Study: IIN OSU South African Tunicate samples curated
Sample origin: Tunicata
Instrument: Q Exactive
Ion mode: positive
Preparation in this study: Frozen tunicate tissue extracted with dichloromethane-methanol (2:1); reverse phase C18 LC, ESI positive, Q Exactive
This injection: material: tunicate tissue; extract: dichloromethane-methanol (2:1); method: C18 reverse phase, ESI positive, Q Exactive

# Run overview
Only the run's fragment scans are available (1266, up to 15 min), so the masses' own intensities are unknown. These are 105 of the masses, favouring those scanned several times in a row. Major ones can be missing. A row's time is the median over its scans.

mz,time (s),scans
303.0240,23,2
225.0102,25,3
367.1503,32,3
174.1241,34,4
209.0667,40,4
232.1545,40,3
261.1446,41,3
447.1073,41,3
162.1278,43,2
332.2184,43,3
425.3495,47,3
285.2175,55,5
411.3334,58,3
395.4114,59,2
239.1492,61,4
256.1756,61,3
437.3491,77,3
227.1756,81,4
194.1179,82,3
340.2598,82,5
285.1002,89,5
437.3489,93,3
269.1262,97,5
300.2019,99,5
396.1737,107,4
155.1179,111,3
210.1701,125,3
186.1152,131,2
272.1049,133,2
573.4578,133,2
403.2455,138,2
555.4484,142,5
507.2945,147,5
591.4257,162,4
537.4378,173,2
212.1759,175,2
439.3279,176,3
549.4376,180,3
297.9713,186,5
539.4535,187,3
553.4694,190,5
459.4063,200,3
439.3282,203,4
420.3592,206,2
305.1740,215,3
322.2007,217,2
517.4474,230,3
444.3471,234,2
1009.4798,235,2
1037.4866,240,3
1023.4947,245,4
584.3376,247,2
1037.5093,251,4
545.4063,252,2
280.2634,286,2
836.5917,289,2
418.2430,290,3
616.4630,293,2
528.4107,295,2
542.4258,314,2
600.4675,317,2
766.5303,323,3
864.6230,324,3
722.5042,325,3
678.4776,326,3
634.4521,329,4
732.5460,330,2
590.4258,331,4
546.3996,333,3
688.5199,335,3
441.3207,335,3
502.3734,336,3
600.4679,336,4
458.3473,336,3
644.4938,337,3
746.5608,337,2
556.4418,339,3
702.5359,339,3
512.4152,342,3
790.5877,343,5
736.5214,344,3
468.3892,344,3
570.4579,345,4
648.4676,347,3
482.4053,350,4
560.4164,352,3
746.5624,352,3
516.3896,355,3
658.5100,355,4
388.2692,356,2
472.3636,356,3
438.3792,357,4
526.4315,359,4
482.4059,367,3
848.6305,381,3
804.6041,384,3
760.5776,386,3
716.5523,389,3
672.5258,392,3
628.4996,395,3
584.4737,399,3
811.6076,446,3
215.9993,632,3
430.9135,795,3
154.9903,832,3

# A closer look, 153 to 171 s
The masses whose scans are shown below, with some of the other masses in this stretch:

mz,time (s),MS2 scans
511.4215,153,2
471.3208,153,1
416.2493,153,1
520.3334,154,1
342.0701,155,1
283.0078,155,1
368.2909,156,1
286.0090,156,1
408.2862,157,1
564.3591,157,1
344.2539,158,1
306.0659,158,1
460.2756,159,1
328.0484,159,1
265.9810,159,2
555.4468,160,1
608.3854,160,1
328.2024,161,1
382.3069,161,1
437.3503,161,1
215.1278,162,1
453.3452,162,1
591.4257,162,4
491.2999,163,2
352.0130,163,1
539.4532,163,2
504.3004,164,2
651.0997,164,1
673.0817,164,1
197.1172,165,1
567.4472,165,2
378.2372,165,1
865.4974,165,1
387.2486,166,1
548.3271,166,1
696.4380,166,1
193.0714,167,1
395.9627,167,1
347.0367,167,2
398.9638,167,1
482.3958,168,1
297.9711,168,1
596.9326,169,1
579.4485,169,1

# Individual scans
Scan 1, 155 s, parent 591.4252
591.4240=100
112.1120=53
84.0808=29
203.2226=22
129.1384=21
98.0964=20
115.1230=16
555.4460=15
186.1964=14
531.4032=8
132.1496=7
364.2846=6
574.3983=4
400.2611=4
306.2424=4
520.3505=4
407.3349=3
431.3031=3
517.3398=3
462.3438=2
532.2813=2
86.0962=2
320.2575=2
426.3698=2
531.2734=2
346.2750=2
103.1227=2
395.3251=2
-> Mass differences fit HCl to 555.4460, C2H4O2 to 531.4032. By mass alone: 132.1496 C6H18N3+, 129.1384 C7H17N2+, 115.1230 C6H15N2+, 112.1120 C7H14N+, 98.0964 C6H12N+, 84.0808 C5H10N+. Possible markers: 84.0808 (lysine or pipecolate immonium).

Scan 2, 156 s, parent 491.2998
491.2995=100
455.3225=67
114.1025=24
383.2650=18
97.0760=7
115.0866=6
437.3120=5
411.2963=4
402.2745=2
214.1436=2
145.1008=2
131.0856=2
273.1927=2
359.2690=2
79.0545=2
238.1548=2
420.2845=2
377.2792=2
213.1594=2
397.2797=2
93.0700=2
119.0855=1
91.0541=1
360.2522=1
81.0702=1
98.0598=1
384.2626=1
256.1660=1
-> Mass differences fit HCl to 455.3225. By mass alone: 115.0866 C5H11N2O+, 97.0760 C5H9N2+.

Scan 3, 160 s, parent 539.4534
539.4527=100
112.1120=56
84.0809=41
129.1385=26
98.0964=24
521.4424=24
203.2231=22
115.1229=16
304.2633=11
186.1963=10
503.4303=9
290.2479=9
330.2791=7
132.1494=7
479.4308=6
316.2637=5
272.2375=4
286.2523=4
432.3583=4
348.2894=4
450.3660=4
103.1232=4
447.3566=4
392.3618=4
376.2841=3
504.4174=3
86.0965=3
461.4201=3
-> Ion C30H59N4O4+, likely [M+H]+ of C30H58N4O4; structure open. (p = 0.96).
Assigned peaks: 539.4527: C30H59N4O4+ (precursor) | 521.4424: C30H57N4O3+ | 504.4174: C30H54N3O3+ | 503.4303: C30H55N4O2+ | 479.4308: C28H55N4O2+ | 461.4201: C28H53N4O+ | 450.3660: C26H48N3O3+ | 447.3566: C27H47N2O3+ | 392.3618: C24H46N3O+ | 348.2894: C22H38NO2+ | 304.2633: C20H34NO+ | 290.2479: C19H32NO+ | 286.2523: C20H32N+ | 272.2375: C19H30N+ | 203.2231: C10H27N4+ | 186.1963: C10H24N3+ | 132.1494: C6H18N3+ | 129.1385: C7H17N2+ | 115.1229: C6H15N2+ | 112.1120: C7H14N+ | 103.1232: C5H15N2+ | 98.0964: C6H12N+ | 86.0965: C5H12N+ | 84.0809: C5H10N+

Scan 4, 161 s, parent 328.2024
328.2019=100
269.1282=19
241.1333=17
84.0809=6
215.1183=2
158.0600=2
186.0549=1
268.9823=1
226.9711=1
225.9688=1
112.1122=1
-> Ion formula probably C19H26N3O2+. (p = 0.68).
Assigned peaks: 328.2019: C19H26N3O2+ (precursor) | 269.1282: C16H17N2O2+ | 241.1333: C15H17N2O+ | 215.1183: C13H15N2O+ | 186.0549: C11H8NO2+ | 158.0600: C10H8NO+ | 84.0809: C5H10N+
Ranked candidates for C19H25N3O2 [M+H]+: CCCNC(=O)CN1C(=O)C2CCCC2=Nc2cc(C)c(C)cc21, p=20% | none of these, p=80%

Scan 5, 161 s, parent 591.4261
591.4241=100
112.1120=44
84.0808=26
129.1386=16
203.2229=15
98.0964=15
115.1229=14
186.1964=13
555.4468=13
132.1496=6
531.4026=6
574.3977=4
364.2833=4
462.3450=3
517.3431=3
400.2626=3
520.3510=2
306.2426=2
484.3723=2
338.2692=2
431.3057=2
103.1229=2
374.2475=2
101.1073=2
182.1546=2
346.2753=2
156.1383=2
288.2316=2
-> Mass differences fit NH3 to 574.3977, HCl to 555.4468, C2H4O2 to 531.4026. By mass alone: 132.1496 C6H18N3+, 129.1386 C7H17N2+, 115.1229 C6H15N2+, 112.1120 C7H14N+, 98.0964 C6H12N+, 84.0808 C5H10N+. Possible markers: 84.0808 (lysine or pipecolate immonium). Candidate ion formulas, none certain: C36H55N4O3+ 0.23.

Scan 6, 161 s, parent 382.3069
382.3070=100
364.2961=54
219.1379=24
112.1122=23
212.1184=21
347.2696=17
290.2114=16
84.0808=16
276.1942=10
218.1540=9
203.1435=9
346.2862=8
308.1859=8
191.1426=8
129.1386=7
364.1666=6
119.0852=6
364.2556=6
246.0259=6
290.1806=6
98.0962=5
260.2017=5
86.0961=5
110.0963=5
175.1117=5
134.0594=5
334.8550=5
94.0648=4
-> Ion formula probably C21H40N3O3+. (p = 0.72).
Assigned peaks: 382.3070: C21H40N3O3+ (precursor) | 364.2961: C21H38N3O2+ | 347.2696: C21H35N2O2+ | 346.2862: C21H36N3O+ | 290.2114: C18H28NO2+ | 203.1435: C14H19O+ | 191.1426: C13H19O+ | 175.1117: C12H15O+ | 134.0594: C8H8NO+ | 129.1386: C7H17N2+ | 119.0852: C9H11+ | 112.1122: C7H14N+ | 110.0963: C7H12N+ | 98.0962: C6H12N+ | 94.0648: C6H8N+ | 86.0961: C5H12N+ | 84.0808: C5H10N+

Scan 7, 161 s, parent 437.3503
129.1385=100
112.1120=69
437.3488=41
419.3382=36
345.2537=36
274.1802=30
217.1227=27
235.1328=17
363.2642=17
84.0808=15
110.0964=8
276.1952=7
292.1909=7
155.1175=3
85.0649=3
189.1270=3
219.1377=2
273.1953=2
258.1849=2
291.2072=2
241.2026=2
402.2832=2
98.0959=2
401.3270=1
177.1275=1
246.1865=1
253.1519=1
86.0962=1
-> Mass differences fit H2O to 419.3382. By mass alone: 129.1385 C7H17N2+, 112.1120 C7H14N+, 110.0964 C7H12N+, 84.0808 C5H10N+. Possible markers: 84.0808 (lysine or pipecolate immonium). Candidate ion formulas, none certain: C24H45N4O3+ 0.49; C27H46N2NaO+ 0.11.

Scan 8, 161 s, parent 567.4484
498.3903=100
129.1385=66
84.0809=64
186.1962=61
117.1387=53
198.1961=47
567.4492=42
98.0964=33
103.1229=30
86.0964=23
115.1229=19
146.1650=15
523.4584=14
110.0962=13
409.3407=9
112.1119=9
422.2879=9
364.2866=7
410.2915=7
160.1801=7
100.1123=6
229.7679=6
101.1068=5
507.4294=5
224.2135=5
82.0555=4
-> Mass differences fit CO2 to 523.4584. By mass alone: 160.1801 C8H22N3+, 146.1650 C7H20N3+, 129.1385 C7H17N2+, 117.1387 C6H17N2+, 115.1229 C6H15N2+, 112.1119 C7H14N+, 110.0962 C7H12N+, 103.1229 C5H15N2+, 101.1068 C5H13N2+, 100.1123 C6H14N+, 98.0964 C6H12N+, 86.0964 C5H12N+, 84.0809 C5H10N+. Possible markers: 86.0964 (leucine or isoleucine immonium), 84.0809 (lysine or pipecolate immonium). Candidate ion formulas, none certain: C31H59N4O5+ 0.11.

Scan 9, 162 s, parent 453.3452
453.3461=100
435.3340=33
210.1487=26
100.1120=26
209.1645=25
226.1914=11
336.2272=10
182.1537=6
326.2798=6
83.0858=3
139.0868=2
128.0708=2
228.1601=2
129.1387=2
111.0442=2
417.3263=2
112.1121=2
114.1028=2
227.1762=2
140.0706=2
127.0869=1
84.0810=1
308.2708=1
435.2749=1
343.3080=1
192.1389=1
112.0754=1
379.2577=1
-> Composition C24H45N4O4+; not identified further. (p = 1.00). Likely class: Lactams.
Assigned peaks: 453.3461: C24H45N4O4+ (precursor) | 435.3340: C24H43N4O3+ | 336.2272: C18H30N3O3+ | 326.2798: C18H36N3O2+ | 228.1601: C12H22NO3+ | 227.1762: C12H23N2O2+ | 226.1914: C12H24N3O+ | 210.1487: C12H20NO2+ | 209.1645: C12H21N2O+ | 182.1537: C11H20NO+ | 140.0706: C7H10NO2+ | 139.0868: C7H11N2O+ | 129.1387: C7H17N2+ | 128.0708: C6H10NO2+ | 127.0869: C6H11N2O+ | 114.1028: C5H12N3+ | 112.1121: C7H14N+ | 111.0442: C6H7O2+ | 100.1120: C6H14N+ | 83.0858: C6H11+

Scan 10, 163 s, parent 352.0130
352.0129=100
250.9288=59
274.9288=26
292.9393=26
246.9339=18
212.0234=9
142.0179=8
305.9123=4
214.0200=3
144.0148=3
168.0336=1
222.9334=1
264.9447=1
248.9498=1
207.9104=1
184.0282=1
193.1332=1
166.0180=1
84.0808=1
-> Likely inorganic or metal-containing ion. (p = 0.80)

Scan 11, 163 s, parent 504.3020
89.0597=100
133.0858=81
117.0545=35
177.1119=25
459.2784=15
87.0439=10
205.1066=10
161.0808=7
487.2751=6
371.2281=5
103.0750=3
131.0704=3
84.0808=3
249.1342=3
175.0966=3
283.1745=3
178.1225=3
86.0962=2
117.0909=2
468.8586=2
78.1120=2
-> Ion C21H46NO12+, likely [M+NH4]+ of C21H42O12; structure open. (p = 0.98). Likely class: Carboxylic acids and derivatives.
Assigned peaks: 487.2751: C21H43O12+ | 459.2784: C20H43O11+ | 371.2281: C16H35O9+ | 205.1066: C9H17O5+ | 177.1119: C8H17O4+ | 161.0808: C7H13O4+ | 133.0858: C6H13O3+ | 117.0545: C5H9O3+ | 89.0597: C4H9O2+ | 87.0439: C4H7O2+
Ranked candidates for C21H42O12 [M+NH4]+: O=C(O)CCOCCOCCOCCOCCOCCOCCOCCOCCOCCO, p=15% | COC(=O)COCCOCCOCCOCCOCCOCCOCCOCCOCCO, p=7% | none of these, p=78%

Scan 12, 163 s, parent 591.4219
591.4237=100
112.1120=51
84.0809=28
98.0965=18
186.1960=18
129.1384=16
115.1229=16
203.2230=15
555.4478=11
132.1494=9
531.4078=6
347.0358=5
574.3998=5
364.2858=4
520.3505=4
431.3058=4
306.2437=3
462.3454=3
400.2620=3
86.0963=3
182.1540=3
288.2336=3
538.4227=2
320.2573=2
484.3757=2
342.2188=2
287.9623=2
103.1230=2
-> By mass alone: 132.1494 C6H18N3+, 129.1384 C7H17N2+, 115.1229 C6H15N2+, 112.1120 C7H14N+, 98.0965 C6H12N+, 86.0963 C5H12N+, 84.0809 C5H10N+. Possible markers: 84.0809 (lysine or pipecolate immonium).

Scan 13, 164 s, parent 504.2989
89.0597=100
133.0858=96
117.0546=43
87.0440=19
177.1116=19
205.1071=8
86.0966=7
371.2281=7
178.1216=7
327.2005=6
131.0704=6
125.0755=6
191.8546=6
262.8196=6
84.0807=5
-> Ion C21H46NO12+, likely [M+NH4]+ of C21H42O12; structure open. (p = 0.90). Likely class: Carboxylic acids and derivatives. This scan alone may not settle the call.
Assigned peaks: 371.2281: C16H35O9+ | 327.2005: C14H31O8+ | 205.1071: C9H17O5+ | 178.1216: C11H16NO+ | 177.1116: C8H17O4+ | 133.0858: C6H13O3+ | 131.0704: C6H11O3+ | 117.0546: C5H9O3+ | 89.0597: C4H9O2+ | 87.0440: C4H7O2+
Ranked candidates for C21H42O12 [M+NH4]+: O=C(O)CCOCCOCCOCCOCCOCCOCCOCCOCCOCCO, p=13% | COC(=O)COCCOCCOCCOCCOCCOCCOCCOCCOCCO, p=6% | none of these, p=81%

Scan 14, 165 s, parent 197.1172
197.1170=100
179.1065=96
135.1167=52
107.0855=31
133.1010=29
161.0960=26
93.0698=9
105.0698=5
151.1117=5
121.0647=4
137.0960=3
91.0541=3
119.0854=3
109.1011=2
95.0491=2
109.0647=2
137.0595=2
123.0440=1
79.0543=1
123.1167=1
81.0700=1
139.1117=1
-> [M+H]+ of Loliolide (C11H16O3); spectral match. CC1(C)CC(O)CC2(C)OC(=O)C=C12. Class: Organoheterocyclic compounds / Benzofurans.
Assigned peaks: 197.1170: C11H17O3+ (precursor) | 179.1065: C11H15O2+ | 161.0960: C11H13O+ | 151.1117: C10H15O+ | 137.0960: C9H13O+ | 137.0595: C8H9O2+ | 135.1167: C10H15+ | 133.1010: C10H13+ | 123.1167: C9H15+ | 123.0440: C7H7O2+ | 121.0647: C8H9O+ | 119.0854: C9H11+ | 109.1011: C8H13+ | 109.0647: C7H9O+ | 107.0855: C8H11+ | 105.0698: C8H9+ | 95.0491: C6H7O+ | 93.0698: C7H9+ | 91.0541: C7H7+ | 81.0700: C6H9+ | 79.0543: C6H7+

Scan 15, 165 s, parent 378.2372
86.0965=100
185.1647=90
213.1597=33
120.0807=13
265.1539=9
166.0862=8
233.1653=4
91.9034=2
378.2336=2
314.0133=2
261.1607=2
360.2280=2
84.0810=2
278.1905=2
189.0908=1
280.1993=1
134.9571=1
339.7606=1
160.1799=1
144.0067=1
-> Tentatively Ile-Val-Phe, CCC(C)C(N)C(=O)NC(C(=O)NC(Cc1ccccc1)C(=O)O)C(C)C or a related isomer (C20H31N3O4, [M+H]+). (p = 0.52). Likely class: Polypeptides.
Assigned peaks: 265.1539: C14H21N2O3+ | 233.1653: C14H21N2O+ | 213.1597: C11H21N2O2+ | 185.1647: C10H21N2O+ | 166.0862: C9H12NO2+ | 120.0807: C8H10N+ | 86.0965: C5H12N+
Ranked candidates for C20H31N3O4 [M+H]+: Ile-Val-Phe, CCC(C)C(N)C(=O)NC(C(=O)NC(Cc1ccccc1)C(=O)O)C(C)C, p=13% | Leu-Val-Phe, CC(C)CC(N)C(=O)NC(C(=O)NC(Cc1ccccc1)C(=O)O)C(C)C, p=10% | Val-Leu-Phe, CC(C)CC(NC(=O)C(N)C(C)C)C(=O)NC(Cc1ccccc1)C(=O)O, p=7% | Val-Ile-Phe, CCC(C)C(NC(=O)C(N)C(C)C)C(=O)NC(Cc1ccccc1)C(=O)O, p=6% | none of these, p=64%

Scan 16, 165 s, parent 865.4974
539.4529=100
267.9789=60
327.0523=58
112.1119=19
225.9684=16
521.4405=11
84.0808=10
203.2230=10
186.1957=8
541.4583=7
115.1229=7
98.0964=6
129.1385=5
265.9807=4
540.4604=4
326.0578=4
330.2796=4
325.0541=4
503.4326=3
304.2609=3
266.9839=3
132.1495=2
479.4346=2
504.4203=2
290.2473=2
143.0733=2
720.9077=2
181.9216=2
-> By mass alone: 129.1385 C7H17N2+, 115.1229 C6H15N2+, 112.1119 C7H14N+, 98.0964 C6H12N+, 84.0808 C5H10N+.

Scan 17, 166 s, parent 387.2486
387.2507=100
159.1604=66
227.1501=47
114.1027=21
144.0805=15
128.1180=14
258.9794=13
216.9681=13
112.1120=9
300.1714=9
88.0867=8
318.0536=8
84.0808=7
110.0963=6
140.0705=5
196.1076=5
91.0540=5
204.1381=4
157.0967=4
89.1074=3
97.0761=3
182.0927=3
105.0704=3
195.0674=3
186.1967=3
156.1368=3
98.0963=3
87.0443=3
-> Ion C20H31N6O2+, likely [M+H]+ of C20H30N6O2; structure open. (p = 0.91). Likely class: Indoles and derivatives.
Assigned peaks: 387.2507: C20H31N6O2+ (precursor) | 300.1714: C17H22N3O2+ | 227.1501: C10H19N4O2+ | 204.1381: C13H18NO+ | 196.1076: C9H14N3O2+ | 186.1967: C10H24N3+ | 182.0927: C8H12N3O2+ | 159.1604: C7H19N4+ | 157.0967: C7H13N2O2+ | 144.0805: C10H10N+ | 140.0705: C7H10NO2+ | 128.1180: C6H14N3+ | 114.1027: C5H12N3+ | 112.1120: C7H14N+ | 110.0963: C7H12N+ | 105.0704: C8H9+ | 98.0963: C6H12N+ | 97.0761: C5H9N2+ | 91.0540: C7H7+ | 89.1074: C4H13N2+ | 88.0867: C3H10N3+ | 87.0443: C4H7O2+ | 84.0808: C5H10N+

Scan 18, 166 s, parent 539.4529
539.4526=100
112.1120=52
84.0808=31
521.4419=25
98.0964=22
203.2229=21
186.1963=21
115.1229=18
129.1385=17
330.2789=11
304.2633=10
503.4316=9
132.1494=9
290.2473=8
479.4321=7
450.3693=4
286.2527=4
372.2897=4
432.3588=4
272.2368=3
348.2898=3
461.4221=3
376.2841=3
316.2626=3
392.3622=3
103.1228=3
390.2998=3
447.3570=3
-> Composition C30H59N4O4+; not identified further. (p = 0.99).
Assigned peaks: 539.4526: C30H59N4O4+ (precursor) | 521.4419: C30H57N4O3+ | 503.4316: C30H55N4O2+ | 479.4321: C28H55N4O2+ | 461.4221: C28H53N4O+ | 450.3693: C26H48N3O3+ | 447.3570: C27H47N2O3+ | 392.3622: C24H46N3O+ | 348.2898: C22H38NO2+ | 304.2633: C20H34NO+ | 290.2473: C19H32NO+ | 286.2527: C20H32N+ | 272.2368: C19H30N+ | 203.2229: C10H27N4+ | 186.1963: C10H24N3+ | 132.1494: C6H18N3+ | 129.1385: C7H17N2+ | 115.1229: C6H15N2+ | 112.1120: C7H14N+ | 103.1228: C5H15N2+ | 98.0964: C6H12N+ | 84.0808: C5H10N+

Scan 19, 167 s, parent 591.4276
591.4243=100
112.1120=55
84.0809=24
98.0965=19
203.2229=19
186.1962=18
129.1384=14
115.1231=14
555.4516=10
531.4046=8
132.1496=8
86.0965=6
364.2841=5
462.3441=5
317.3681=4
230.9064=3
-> Mass differences fit HCl to 555.4516, C2H4O2 to 531.4046. By mass alone: 132.1496 C6H18N3+, 129.1384 C7H17N2+, 115.1231 C6H15N2+, 112.1120 C7H14N+, 98.0965 C6H12N+, 86.0965 C5H12N+, 84.0809 C5H10N+. Possible markers: 84.0809 (lysine or pipecolate immonium).

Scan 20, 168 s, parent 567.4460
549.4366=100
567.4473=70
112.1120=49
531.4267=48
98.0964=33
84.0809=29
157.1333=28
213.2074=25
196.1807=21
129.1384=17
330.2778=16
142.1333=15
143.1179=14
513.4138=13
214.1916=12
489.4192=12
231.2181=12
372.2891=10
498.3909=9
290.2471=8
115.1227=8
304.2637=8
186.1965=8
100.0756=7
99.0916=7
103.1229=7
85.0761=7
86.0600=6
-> Mass differences fit H2O to 549.4366, 2 H2O to 531.4267, 3 H2O to 513.4138. By mass alone: 142.1333 C7H16N3+, 129.1384 C7H17N2+, 115.1227 C6H15N2+, 112.1120 C7H14N+, 103.1229 C5H15N2+, 99.0916 C5H11N2+, 98.0964 C6H12N+, 86.0600 C4H8NO+, 85.0761 C4H9N2+, 84.0809 C5H10N+. Possible markers: 84.0809 (lysine or pipecolate immonium). Candidate ion formulas, none certain: C31H59N4O5+ 0.38.

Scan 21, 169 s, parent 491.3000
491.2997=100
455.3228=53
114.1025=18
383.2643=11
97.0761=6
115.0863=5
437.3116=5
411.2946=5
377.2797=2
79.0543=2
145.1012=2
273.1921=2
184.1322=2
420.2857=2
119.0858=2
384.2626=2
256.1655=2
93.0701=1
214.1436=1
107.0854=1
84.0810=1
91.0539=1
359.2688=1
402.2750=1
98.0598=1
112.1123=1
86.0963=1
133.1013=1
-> Mass differences fit HCl to 455.3228. By mass alone: 115.0863 C5H11N2O+, 97.0761 C5H9N2+.

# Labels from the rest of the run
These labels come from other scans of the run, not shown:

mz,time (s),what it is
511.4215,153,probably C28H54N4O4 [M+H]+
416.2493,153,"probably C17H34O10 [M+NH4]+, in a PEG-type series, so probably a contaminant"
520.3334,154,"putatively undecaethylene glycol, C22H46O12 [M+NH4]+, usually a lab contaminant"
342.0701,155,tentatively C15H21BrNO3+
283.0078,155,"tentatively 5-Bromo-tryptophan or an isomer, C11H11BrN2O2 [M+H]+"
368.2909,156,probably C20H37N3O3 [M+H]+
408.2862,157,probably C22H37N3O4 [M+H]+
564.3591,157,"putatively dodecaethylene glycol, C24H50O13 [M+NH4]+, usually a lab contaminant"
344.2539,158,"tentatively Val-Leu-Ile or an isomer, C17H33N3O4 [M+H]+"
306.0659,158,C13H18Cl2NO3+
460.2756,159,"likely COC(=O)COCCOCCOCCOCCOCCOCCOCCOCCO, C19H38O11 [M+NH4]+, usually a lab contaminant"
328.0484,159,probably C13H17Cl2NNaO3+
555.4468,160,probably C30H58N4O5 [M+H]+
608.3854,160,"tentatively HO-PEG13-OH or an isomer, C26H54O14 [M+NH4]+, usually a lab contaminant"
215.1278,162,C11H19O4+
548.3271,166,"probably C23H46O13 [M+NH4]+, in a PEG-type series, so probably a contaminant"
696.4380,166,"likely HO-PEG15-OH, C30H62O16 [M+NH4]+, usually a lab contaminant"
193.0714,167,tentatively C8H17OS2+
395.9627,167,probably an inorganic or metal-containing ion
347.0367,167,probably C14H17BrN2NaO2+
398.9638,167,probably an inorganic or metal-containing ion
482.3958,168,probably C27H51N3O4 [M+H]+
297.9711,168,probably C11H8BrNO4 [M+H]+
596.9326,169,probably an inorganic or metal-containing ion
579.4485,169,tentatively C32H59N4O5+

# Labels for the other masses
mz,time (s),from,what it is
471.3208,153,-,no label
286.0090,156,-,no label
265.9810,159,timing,probably [M+H-NH3]+ of the molecule that gives 283.0078 (tentatively 5-Bromo-tryptophan or an isomer)
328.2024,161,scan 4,tentatively C19H26N3O2+
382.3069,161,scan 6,tentatively C21H40N3O3+
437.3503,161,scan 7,no label
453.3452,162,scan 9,C24H45N4O4+
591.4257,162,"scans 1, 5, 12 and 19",no label
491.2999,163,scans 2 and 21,no label
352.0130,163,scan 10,probably an inorganic or metal-containing ion
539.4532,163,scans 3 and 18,probably C30H58N4O4 [M+H]+
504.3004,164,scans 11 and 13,"probably C21H42O12 [M+NH4]+, in a PEG-type series, so probably a contaminant"
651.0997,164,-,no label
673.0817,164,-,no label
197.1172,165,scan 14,"putatively Loliolide, C11H16O3 [M+H]+"
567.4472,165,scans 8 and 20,no label
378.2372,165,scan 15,"tentatively Ile-Val-Phe or an isomer, C20H31N3O4 [M+H]+"
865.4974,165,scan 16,no label
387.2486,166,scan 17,probably C20H30N6O2 [M+H]+

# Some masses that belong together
- At 155 s, 2 masses probably come from one molecule, tentatively 5-Bromo-tryptophan or an isomer (C11H11BrN2O2): 283.0078 [M+H]+ and 265.9810 [M+H-NH3]+.